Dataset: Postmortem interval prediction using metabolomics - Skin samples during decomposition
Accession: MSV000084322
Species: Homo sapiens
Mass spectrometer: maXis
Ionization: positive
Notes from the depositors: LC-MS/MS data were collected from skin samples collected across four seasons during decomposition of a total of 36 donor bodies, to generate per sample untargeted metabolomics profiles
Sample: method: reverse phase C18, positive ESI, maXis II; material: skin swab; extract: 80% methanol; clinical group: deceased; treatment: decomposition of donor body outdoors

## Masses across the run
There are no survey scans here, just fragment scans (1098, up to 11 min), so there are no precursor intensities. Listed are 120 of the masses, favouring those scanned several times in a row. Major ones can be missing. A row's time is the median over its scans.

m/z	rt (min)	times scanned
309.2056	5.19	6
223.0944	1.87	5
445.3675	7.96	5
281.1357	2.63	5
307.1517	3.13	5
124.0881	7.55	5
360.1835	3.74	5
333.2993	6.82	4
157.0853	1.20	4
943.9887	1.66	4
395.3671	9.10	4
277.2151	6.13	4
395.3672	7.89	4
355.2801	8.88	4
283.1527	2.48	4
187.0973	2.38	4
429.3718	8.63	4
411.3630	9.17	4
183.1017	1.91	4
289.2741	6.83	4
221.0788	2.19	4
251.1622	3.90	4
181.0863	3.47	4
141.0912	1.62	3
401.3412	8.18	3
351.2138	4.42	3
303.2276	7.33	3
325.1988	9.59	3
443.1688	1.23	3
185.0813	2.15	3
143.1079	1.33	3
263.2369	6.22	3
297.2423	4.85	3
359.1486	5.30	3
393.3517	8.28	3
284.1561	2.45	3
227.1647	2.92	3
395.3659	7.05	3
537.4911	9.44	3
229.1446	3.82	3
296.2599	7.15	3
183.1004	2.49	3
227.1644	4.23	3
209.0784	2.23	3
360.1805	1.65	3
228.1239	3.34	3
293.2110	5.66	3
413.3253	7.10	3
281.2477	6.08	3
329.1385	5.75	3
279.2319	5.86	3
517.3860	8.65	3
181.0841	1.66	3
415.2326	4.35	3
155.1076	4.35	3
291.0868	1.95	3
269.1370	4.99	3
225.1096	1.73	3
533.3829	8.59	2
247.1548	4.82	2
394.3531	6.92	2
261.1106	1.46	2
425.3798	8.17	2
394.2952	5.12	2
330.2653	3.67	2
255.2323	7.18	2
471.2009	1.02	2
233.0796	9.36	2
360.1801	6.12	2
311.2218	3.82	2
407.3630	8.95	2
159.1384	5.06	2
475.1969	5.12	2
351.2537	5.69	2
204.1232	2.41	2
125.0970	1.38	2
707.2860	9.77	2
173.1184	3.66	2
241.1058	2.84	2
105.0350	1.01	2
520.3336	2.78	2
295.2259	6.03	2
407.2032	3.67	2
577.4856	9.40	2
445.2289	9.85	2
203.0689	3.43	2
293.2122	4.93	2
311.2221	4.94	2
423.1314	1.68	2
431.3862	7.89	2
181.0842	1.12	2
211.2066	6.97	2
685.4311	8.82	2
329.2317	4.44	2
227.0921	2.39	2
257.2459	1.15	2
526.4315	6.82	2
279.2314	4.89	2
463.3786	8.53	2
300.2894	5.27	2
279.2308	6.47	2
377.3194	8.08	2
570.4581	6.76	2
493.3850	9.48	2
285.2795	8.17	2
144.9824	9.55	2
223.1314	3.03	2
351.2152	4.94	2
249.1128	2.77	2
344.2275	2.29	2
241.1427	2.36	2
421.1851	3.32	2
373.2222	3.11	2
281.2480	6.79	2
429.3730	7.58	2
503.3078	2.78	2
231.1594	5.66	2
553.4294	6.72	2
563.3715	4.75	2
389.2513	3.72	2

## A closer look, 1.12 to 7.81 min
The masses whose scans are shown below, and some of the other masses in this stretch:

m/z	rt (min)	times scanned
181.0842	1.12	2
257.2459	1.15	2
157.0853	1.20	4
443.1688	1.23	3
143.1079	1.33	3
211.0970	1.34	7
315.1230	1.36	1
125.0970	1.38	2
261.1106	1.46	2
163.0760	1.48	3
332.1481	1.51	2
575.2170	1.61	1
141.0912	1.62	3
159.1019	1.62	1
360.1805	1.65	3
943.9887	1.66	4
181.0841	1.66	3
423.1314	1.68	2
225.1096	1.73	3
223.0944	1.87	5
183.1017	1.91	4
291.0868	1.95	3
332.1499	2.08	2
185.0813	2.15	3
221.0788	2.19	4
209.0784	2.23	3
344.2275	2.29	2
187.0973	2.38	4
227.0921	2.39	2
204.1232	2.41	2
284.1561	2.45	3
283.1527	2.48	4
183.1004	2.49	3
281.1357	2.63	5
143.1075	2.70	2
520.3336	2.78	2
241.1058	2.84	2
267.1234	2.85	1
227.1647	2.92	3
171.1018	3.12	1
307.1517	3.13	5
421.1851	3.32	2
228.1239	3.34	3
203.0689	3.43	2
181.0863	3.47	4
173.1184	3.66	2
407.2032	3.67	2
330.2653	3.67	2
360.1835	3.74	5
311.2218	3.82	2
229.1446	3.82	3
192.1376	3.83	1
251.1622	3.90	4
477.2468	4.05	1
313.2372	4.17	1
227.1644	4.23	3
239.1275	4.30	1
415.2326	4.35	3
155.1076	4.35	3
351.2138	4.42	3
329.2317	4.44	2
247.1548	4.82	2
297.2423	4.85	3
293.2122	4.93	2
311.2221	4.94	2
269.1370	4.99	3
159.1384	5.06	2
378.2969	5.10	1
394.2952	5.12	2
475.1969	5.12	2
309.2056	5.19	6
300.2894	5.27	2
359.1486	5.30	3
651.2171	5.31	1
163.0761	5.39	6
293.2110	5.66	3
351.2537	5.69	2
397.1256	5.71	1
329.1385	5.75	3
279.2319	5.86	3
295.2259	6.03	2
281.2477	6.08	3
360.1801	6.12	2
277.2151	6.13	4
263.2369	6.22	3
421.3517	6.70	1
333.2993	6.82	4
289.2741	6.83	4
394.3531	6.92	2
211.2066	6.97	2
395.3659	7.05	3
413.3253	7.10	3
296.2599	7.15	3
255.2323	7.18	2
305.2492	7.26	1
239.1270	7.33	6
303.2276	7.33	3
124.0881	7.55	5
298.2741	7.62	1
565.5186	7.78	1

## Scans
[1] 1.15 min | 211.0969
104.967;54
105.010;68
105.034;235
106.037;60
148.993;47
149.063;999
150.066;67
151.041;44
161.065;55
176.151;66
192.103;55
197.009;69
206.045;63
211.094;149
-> The ion is C11H15O4+. This scan alone may not settle the call. Much of the strong signal is not assigned to this ion.

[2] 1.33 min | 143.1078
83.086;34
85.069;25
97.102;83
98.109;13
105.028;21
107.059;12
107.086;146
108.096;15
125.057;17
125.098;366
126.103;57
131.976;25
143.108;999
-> C8H15O2+; most likely C8H14O2 as [M+H]+. No structure assigned.
Ranked candidates for C8H14O2 [M+H]+: CCCC1CCCC(=O)O1: 0.21; gamma-Octanolactone, CCCCC1CCC(=O)O1: 0.12; something else: 0.67
Peak assignments: m/z 143.108 C8H15O2+ precursor; m/z 125.098 C8H13O+ loss of H2O; m/z 107.086 C8H11+ loss of 2 H2O; m/z 97.102 C7H13+ loss of CH2O2; m/z 83.086 C6H11+ loss of C2H4O2

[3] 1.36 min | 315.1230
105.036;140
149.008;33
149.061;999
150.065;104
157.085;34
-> [M+H]+ of C18H18O5; best candidate, uncertain: Diethylene glycol dibenzoate, O=C(OCCOCCOC(=O)c1ccccc1)c1ccccc1. This scan alone may not settle the call.
Ranked candidates for C18H18O5 [M+H]+: Diethylene glycol dibenzoate, O=C(OCCOCCOC(=O)c1ccccc1)c1ccccc1: 0.63; something else: 0.37
Peak assignments: m/z 149.061 C9H9O2+

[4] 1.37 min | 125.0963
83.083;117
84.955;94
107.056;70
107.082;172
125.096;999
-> Elutes with scan 2, and together they fit one molecule, C8H14O2, as [M+H]+ there and [M+H-H2O]+ here. That would make the ion C8H13O+.

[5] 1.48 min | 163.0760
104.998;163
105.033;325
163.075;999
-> The ion is C10H11O2+.
Ranked candidates: Benzoylacetone, CC(=O)CC(=O)c1ccccc1 as [M+H]+: 0.16; Allyl benzoate, C=CCOC(=O)c1ccccc1 as [M+H]+: 0.16; 3-hydroxypropyl benzoate, O=C(OCCCO)c1ccccc1 as [M+H-H2O]+: 0.05; something else: 0.63
Peak assignments: m/z 163.075 C10H11O2+ precursor; m/z 105.033 C7H5O+ loss of C3H6O

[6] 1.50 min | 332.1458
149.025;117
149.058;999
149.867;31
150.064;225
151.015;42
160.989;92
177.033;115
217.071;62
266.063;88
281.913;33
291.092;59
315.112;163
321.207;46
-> Tentative composition C18H22NO5+. This scan alone may not settle the call. Much of the strong signal is not assigned to this ion.

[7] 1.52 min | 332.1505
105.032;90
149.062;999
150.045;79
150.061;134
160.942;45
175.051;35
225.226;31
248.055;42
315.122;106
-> The ion is C18H22NO5+. This scan alone may not settle the call. Much of the strong signal is not assigned to this ion.

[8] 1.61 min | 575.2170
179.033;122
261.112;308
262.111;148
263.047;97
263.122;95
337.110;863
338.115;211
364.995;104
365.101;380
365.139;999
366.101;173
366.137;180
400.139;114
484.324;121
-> C31H36NaO9+; most likely C31H36O9 as [M+Na]+. No structure assigned. This scan alone may not settle the call.
Peak assignments: m/z 337.110 C20H17O5+

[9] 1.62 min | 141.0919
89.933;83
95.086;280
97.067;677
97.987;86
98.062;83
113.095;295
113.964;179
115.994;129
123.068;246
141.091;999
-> The ion is C8H13O2+. This scan alone may not settle the call.

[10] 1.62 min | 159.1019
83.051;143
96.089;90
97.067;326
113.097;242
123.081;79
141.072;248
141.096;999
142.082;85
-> The ion is C8H15O3+. This scan alone may not settle the call. Much of the strong signal is not assigned to this ion.

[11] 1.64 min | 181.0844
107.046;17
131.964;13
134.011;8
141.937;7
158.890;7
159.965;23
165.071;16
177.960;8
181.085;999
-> Tentative composition C10H13O3+. This scan alone may not settle the call.

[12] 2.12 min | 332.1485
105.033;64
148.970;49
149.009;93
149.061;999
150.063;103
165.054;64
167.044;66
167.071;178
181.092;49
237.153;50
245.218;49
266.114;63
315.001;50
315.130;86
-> The ion is C18H22NO5+.
Peak assignments: m/z 167.071 C9H11O3+; m/z 165.054 C9H9O3+; m/z 149.061 C9H9O2+; m/z 105.033 C7H5O+

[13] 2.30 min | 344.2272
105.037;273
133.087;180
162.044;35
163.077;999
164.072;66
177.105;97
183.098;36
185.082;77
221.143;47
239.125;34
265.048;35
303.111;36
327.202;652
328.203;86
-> Best structure, with high confidence: heptaethylene glycol, OCCOCCOCCOCCOCCOCCOCCO (C14H30O8, [M+NH4]+).
Ranked candidates for C14H30O8 [M+NH4]+: heptaethylene glycol, OCCOCCOCCOCCOCCOCCOCCO: 0.92; something else: 0.08
Peak assignments: m/z 327.202 C14H31O8+ loss of NH3; m/z 185.082 C9H13O4+; m/z 164.072 C9H10NO2+; m/z 163.077 C10H11O2+; m/z 133.087 C6H13O3+ (*CCOCCOCCO)

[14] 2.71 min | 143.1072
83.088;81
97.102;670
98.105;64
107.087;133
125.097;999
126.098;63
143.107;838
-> C8H15O2+; most likely C8H14O2 as [M+H]+. No structure assigned.
Ranked candidates for C8H14O2 [M+H]+: CCCC1CCCC(=O)O1: 0.29; gamma-Octanolactone, CCCCC1CCC(=O)O1: 0.12; something else: 0.59
Peak assignments: m/z 143.107 C8H15O2+ precursor; m/z 125.097 C8H13O+ loss of H2O; m/z 107.087 C8H11+ loss of 2 H2O; m/z 97.102 C7H13+ loss of CH2O2

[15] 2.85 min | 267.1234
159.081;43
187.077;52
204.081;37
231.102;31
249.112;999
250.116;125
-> C14H19O5+; most likely C14H18O5 as [M+H]+. No structure assigned.
Peak assignments: m/z 249.112 C14H17O4+ loss of H2O; m/z 187.077 C12H11O2+; m/z 159.081 C11H11O+

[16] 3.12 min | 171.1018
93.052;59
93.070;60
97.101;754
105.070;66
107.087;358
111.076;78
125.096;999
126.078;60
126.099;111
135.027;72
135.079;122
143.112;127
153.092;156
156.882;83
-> The ion is C9H15O3+.
Peak assignments: m/z 153.092 C9H13O2+ loss of H2O; m/z 135.079 C9H11O+ loss of 2 H2O; m/z 125.096 C8H13O+ loss of CH2O2; m/z 107.087 C8H11+ loss of CH2O2 + H2O; m/z 105.070 C8H9+; m/z 97.101 C7H13+ loss of C2H2O3; m/z 93.070 C7H9+ loss of C2H6O3

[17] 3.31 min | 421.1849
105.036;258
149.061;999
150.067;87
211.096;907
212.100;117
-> The ion is C22H29O8+. Likely class: Benzene and substituted derivatives.
Peak assignments: m/z 211.096 C11H15O4+; m/z 149.061 C9H9O2+

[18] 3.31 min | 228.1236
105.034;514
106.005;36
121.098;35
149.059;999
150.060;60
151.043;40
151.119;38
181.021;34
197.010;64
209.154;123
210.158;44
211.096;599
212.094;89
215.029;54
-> Likely 2-(2-Hydroxyethoxy)ethyl benzoate, O=C(OCCOCCO)c1ccccc1 (C11H14O4, [M+NH4]+).
Ranked candidates for C11H14O4 [M+NH4]+: 2-(2-Hydroxyethoxy)ethyl benzoate, O=C(OCCOCCO)c1ccccc1: 0.72; something else: 0.28
Peak assignments: m/z 212.094 C10H14NO4+ loss of CH4; m/z 211.096 C11H15O4+ loss of NH3; m/z 149.059 C9H9O2+ (*CCOC(=O)c1ccccc1); m/z 105.034 C7H5O+ benzoyl

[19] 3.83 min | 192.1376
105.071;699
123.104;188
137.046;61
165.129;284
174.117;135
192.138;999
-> C12H18NO+; most likely C12H17NO as [M+H]+. No structure assigned. Likely class: Benzene and substituted derivatives.
Ranked candidates for C12H17NO [M+H]+: N-Phenethylisobutyramide, CC(C)C(=O)NCCc1ccccc1: 0.15; 4-(2-phenylethyl)morpholine, c1ccc(CCN2CCOCC2)cc1: 0.03; 2-methyl-N-[(4-methylphenyl)methyl]propanamide, Cc1ccc(CNC(=O)C(C)C)cc1: 0.03; something else: 0.79
Peak assignments: m/z 192.138 C12H18NO+ precursor; m/z 165.129 C11H17O+ loss of HCN; m/z 105.071 C8H9+ loss of C4H9NO

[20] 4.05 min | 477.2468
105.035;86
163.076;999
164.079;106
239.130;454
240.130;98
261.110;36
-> The ion is C26H37O8+.
Peak assignments: m/z 239.130 C13H19O4+; m/z 163.076 C10H11O2+; m/z 105.035 C7H5O+

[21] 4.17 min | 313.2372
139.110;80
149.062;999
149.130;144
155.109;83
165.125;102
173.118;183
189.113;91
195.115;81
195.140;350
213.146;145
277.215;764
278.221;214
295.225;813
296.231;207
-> The ion is C18H33O4+.
Peak assignments: m/z 295.225 C18H31O3+ loss of H2O; m/z 277.215 C18H29O2+ loss of 2 H2O; m/z 195.140 C12H19O2+; m/z 189.113 C9H17O4+; m/z 173.118 C9H17O3+; m/z 149.062 C9H9O2+; m/z 139.110 C9H15O+

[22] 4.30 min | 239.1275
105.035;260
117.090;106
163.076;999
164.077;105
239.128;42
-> C13H19O4+; most likely C13H18O4 as [M+H]+. No structure assigned.
Peak assignments: m/z 239.128 C13H19O4+ precursor; m/z 163.076 C10H11O2+ loss of C3H8O2; m/z 117.090 C6H13O2+; m/z 105.035 C7H5O+

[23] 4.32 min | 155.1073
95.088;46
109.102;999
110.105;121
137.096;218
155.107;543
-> C9H15O2+; most likely C9H14O2 as [M+H]+. No structure assigned.
Ranked candidates for C9H14O2 [M+H]+: 2-nonen-4-olide, CCCCCC1C=CC(=O)O1: 0.43; 2-butan-2-yl-2,3-dihydropyran-6-one, CCC(C)C1CC=CC(=O)O1: 0.05; 2-butyl-3-methyl-2H-furan-5-one, CCCCC1OC(=O)C=C1C: 0.03; something else: 0.49
Peak assignments: m/z 155.107 C9H15O2+ precursor; m/z 137.096 C9H13O+ loss of H2O; m/z 109.102 C8H13+ loss of CH2O2

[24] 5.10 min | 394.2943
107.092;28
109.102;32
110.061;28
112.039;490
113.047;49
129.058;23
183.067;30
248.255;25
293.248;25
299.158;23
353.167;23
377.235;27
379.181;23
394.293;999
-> Candidate ion formulas, none certain: C23H40NO4+ 0.56. Under C23H40NO4+: assigned product ions: 293.248 C19H33O2+, 183.067 C9H11O4+, 112.039 C5H6NO2+, 110.061 C6H8NO+, 109.102 C8H13+.

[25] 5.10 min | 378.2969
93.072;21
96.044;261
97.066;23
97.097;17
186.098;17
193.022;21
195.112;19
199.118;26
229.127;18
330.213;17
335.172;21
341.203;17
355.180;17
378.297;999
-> Tentative composition C23H40NO3+.
Peak assignments: m/z 378.297 C23H40NO3+ precursor; m/z 97.066 C6H9O+; m/z 96.044 C5H6NO+

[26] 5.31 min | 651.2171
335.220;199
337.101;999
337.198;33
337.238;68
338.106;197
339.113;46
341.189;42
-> The ion is C36H36NaO10+.

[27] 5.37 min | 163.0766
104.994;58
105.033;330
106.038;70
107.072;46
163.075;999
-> The ion is C10H11O2+. Possibly formed in the source.
Peak assignments: m/z 163.075 C10H11O2+ precursor; m/z 105.033 C7H5O+ loss of C3H6O

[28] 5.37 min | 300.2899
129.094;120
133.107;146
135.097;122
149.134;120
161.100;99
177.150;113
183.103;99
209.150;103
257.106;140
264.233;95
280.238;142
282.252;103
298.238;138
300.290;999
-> Tentative composition C18H38NO2+. This scan alone may not settle the call.

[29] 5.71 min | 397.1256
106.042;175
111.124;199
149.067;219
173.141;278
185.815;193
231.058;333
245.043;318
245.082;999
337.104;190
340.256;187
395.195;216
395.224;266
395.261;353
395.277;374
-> The ion is C20H22NaO7+. This ion alone may not settle the call. Much of the strong signal is not assigned to this ion.

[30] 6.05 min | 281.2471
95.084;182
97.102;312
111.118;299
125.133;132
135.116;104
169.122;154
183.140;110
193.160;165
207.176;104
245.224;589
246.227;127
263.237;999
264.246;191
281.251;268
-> C18H33O2+; most likely C18H32O2 as [M+H]+. No structure assigned. Likely class: Fatty Acyls.
Peak assignments: m/z 281.251 C18H33O2+ precursor; m/z 263.237 C18H31O+ loss of H2O; m/z 245.224 C18H29+ loss of 2 H2O; m/z 207.176 C14H23O+ loss of C4H10O; m/z 193.160 C13H21O+ loss of C5H12O; m/z 183.140 C11H19O2+ loss of C7H14; m/z 169.122 C10H17O2+; m/z 135.116 C10H15+; m/z 125.133 C9H17+; m/z 111.118 C8H15+; m/z 97.102 C7H13+; m/z 95.084 C7H11+

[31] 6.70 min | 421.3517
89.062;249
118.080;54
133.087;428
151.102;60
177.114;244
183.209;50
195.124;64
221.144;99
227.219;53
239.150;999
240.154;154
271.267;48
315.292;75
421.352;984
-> C23H49O6+; most likely C23H48O6 as [M+H]+. No structure assigned.
Ranked candidates for C23H48O6 [M+H]+: 2-[2-[2-[2-(2-tridecoxyethoxy)ethoxy]ethoxy]ethoxy]ethanol, CCCCCCCCCCCCCOCCOCCOCCOCCOCCO: 0.46; CC(C)CC(C)CC(C)CC(C)COCCOCCOCCOCCOCCO: 0.04; CC(C)CC(C)CCCC(C)CCOCCOCCOCCOCCOCCO: 0.03; something else: 0.47
Peak assignments: m/z 421.352 C23H49O6+ precursor; m/z 315.292 C19H39O3+; m/z 239.150 C10H23O6+; m/z 195.124 C8H19O5+; m/z 183.209 C13H27+

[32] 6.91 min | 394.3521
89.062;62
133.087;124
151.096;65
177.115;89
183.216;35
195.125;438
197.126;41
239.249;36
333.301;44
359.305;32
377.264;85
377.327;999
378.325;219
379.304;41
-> The ion is C21H48NO5+.
Peak assignments: m/z 378.325 C20H44NO5+ loss of CH4; m/z 377.327 C21H45O5+ loss of NH3; m/z 333.301 C19H41O4+ loss of C2H7NO; m/z 151.096 C6H15O4+

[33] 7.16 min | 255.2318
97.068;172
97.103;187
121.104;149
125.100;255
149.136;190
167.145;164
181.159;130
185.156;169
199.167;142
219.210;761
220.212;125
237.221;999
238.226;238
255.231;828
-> The ion is C16H31O2+.
Peak assignments: m/z 255.231 C16H31O2+ precursor; m/z 237.221 C16H29O+ loss of H2O; m/z 219.210 C16H27+ loss of 2 H2O; m/z 185.156 C11H21O2+ loss of C5H10; m/z 181.159 C12H21O+ loss of C4H10O; m/z 167.145 C11H19O+ loss of C5H12O; m/z 97.103 C7H13+

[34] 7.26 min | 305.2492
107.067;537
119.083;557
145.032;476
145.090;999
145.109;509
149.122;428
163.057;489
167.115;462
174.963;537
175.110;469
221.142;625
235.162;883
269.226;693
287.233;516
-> The ion is C20H33O2+. This scan alone may not settle the call.

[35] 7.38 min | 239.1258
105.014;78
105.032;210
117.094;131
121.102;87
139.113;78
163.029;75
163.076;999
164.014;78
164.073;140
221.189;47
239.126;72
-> C13H19O4+; most likely C13H18O4 as [M+H]+. No structure assigned.
Ranked candidates for C13H18O4 [M+H]+: 1-(2-hydroxypropoxy)propan-2-yl benzoate, CC(O)COCC(C)OC(=O)c1ccccc1: 0.19; 1-(1-hydroxypropan-2-yloxy)propan-2-yl benzoate, CC(CO)OCC(C)OC(=O)c1ccccc1: 0.09; 2-(2-hydroxypropoxy)propyl benzoate, CC(O)COC(C)COC(=O)c1ccccc1: 0.08; 3-(3-hydroxypropoxy)propyl benzoate, O=C(OCCCOCCCO)c1ccccc1: 0.06; 2-(1-hydroxypropan-2-yloxy)propyl benzoate, CC(CO)OC(C)COC(=O)c1ccccc1: 0.04; something else: 0.54
Peak assignments: m/z 239.126 C13H19O4+ precursor; m/z 163.076 C10H11O2+ loss of C3H8O2; m/z 139.113 C9H15O+; m/z 121.102 C9H13+; m/z 105.032 C7H5O+

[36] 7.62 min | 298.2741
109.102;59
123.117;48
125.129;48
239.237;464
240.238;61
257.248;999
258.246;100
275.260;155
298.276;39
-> The ion is C18H36NO2+.
Peak assignments: m/z 298.276 C18H36NO2+ precursor; m/z 258.246 C15H32NO2+ loss of C3H4; m/z 257.248 C16H33O2+ loss of C2H3N; m/z 239.237 C16H31O+ loss of C2H5NO; m/z 123.117 C9H15+; m/z 109.102 C8H13+

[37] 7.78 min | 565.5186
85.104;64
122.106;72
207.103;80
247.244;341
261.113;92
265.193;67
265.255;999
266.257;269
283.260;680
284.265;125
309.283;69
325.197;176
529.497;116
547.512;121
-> The ion is C36H69O4+.
Peak assignments: m/z 547.512 C36H67O3+ loss of H2O; m/z 529.497 C36H65O2+ loss of 2 H2O; m/z 265.255 C18H33O+; m/z 247.244 C18H31+

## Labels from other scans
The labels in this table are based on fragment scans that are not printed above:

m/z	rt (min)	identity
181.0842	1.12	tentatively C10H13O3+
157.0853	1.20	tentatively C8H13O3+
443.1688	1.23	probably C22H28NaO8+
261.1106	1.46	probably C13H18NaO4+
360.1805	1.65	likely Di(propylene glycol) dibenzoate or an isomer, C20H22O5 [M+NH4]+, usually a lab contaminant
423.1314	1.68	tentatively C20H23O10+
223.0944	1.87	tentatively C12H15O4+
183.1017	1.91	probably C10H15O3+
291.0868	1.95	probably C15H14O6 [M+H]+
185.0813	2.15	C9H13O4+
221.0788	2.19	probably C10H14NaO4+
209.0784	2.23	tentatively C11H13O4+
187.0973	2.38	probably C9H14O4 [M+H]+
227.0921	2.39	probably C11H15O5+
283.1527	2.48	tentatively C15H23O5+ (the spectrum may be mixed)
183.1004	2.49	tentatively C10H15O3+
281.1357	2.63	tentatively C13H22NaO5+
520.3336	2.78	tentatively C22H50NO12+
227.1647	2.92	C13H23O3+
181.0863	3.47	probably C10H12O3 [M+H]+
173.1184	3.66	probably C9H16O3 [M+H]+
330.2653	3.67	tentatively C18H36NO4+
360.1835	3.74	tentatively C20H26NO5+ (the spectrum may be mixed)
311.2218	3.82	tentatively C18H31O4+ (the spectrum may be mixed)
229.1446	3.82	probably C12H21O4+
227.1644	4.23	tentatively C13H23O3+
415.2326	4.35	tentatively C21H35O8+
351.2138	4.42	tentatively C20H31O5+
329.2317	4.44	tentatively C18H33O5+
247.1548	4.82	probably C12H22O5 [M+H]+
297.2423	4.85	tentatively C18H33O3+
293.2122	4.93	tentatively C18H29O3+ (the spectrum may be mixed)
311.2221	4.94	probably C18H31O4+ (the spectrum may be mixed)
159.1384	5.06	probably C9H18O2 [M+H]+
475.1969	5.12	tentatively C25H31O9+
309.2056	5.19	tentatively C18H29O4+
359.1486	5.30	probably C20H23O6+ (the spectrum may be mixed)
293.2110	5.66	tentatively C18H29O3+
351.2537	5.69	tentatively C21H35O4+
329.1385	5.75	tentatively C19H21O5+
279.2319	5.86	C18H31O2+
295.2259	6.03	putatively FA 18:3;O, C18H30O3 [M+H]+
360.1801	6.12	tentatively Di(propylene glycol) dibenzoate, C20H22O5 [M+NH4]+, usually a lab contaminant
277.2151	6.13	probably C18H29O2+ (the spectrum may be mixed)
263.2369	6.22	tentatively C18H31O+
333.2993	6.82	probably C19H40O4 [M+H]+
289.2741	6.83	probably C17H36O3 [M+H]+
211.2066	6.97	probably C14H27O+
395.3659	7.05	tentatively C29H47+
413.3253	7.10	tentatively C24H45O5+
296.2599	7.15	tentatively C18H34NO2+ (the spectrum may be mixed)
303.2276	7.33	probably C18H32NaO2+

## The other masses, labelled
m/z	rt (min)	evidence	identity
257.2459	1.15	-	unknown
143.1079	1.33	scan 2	probably C8H14O2 [M+H]+
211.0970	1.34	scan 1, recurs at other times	probably C11H15O4+ (the spectrum may be mixed) (perhaps background, or a peak's tail)
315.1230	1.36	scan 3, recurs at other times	tentatively Diethylene glycol dibenzoate, C18H18O5 [M+H]+, usually a lab contaminant (perhaps background, or a peak's tail)
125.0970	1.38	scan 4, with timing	probably [M+H-H2O]+ of the molecule that gives 143.1079 (C8H14O2)
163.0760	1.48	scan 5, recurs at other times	C10H11O2+ (perhaps background, or a peak's tail)
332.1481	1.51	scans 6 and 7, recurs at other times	tentatively C18H22NO5+ (the spectrum may be mixed) (perhaps background, or a peak's tail)
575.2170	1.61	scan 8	probably C31H36O9 [M+Na]+
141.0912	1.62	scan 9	probably C8H13O2+
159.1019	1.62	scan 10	probably C8H15O3+ (the spectrum may be mixed)
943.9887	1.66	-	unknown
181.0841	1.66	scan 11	tentatively C10H13O3+
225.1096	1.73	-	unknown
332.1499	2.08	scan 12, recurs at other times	C18H22NO5+ (perhaps background, or a peak's tail)
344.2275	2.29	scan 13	heptaethylene glycol, C14H30O8 [M+NH4]+, usually a lab contaminant
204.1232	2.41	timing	probably [M+NH4]+ of the molecule that gives 187.0973 (C9H14O4)
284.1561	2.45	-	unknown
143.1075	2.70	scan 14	probably C8H14O2 [M+H]+
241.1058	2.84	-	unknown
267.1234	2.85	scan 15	probably C14H18O5 [M+H]+
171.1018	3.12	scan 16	C9H15O3+
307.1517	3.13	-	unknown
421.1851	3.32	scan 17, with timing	probably [2M+H]+ of the molecule that gives 228.1239 (likely 2-(2-Hydroxyethoxy)ethyl benzoate), usually a lab contaminant
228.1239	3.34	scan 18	likely 2-(2-Hydroxyethoxy)ethyl benzoate, C11H14O4 [M+NH4]+, usually a lab contaminant
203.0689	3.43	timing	probably [M+Na]+ of the molecule that gives 181.0863 (C10H12O3)
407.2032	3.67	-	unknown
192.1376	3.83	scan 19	probably C12H17NO [M+H]+
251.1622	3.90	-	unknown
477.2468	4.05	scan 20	C26H37O8+
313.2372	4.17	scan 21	C18H33O4+
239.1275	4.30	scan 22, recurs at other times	probably C13H18O4 [M+H]+ (perhaps background, or a peak's tail)
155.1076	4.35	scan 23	probably C9H14O2 [M+H]+
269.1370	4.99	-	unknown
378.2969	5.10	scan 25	tentatively C23H40NO3+
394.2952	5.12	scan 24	unknown
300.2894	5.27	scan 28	tentatively C18H38NO2+
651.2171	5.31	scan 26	C36H36NaO10+
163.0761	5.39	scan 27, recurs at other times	C10H11O2+ (perhaps background, or a peak's tail)
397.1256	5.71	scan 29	probably C20H22NaO7+ (the spectrum may be mixed)
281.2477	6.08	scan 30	probably C18H32O2 [M+H]+
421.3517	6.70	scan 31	probably C23H48O6 [M+H]+
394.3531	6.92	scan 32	C21H48NO5+
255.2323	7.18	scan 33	C16H31O2+
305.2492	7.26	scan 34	probably C20H33O2+
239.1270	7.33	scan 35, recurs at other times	probably C13H18O4 [M+H]+ (perhaps background, or a peak's tail)
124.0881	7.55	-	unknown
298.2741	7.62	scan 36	C18H36NO2+
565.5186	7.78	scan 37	C36H69O4+

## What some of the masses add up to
- At 1.33 min, 2 masses probably come from one molecule, C8H14O2: 143.1079 [M+H]+ and 125.0970 [M+H-H2O]+.
- At 2.38 min, 2 masses probably come from one molecule, C9H14O4: 187.0973 [M+H]+ and 204.1232 [M+NH4]+.
- At 3.34 min, 2 masses probably come from one molecule, likely 2-(2-Hydroxyethoxy)ethyl benzoate (C11H14O4), usually a lab contaminant: 228.1239 [M+NH4]+ and 421.1851 [2M+H]+.
- At 3.47 min, 2 masses probably come from one molecule, C10H12O3: 181.0863 [M+H]+ and 203.0689 [M+Na]+.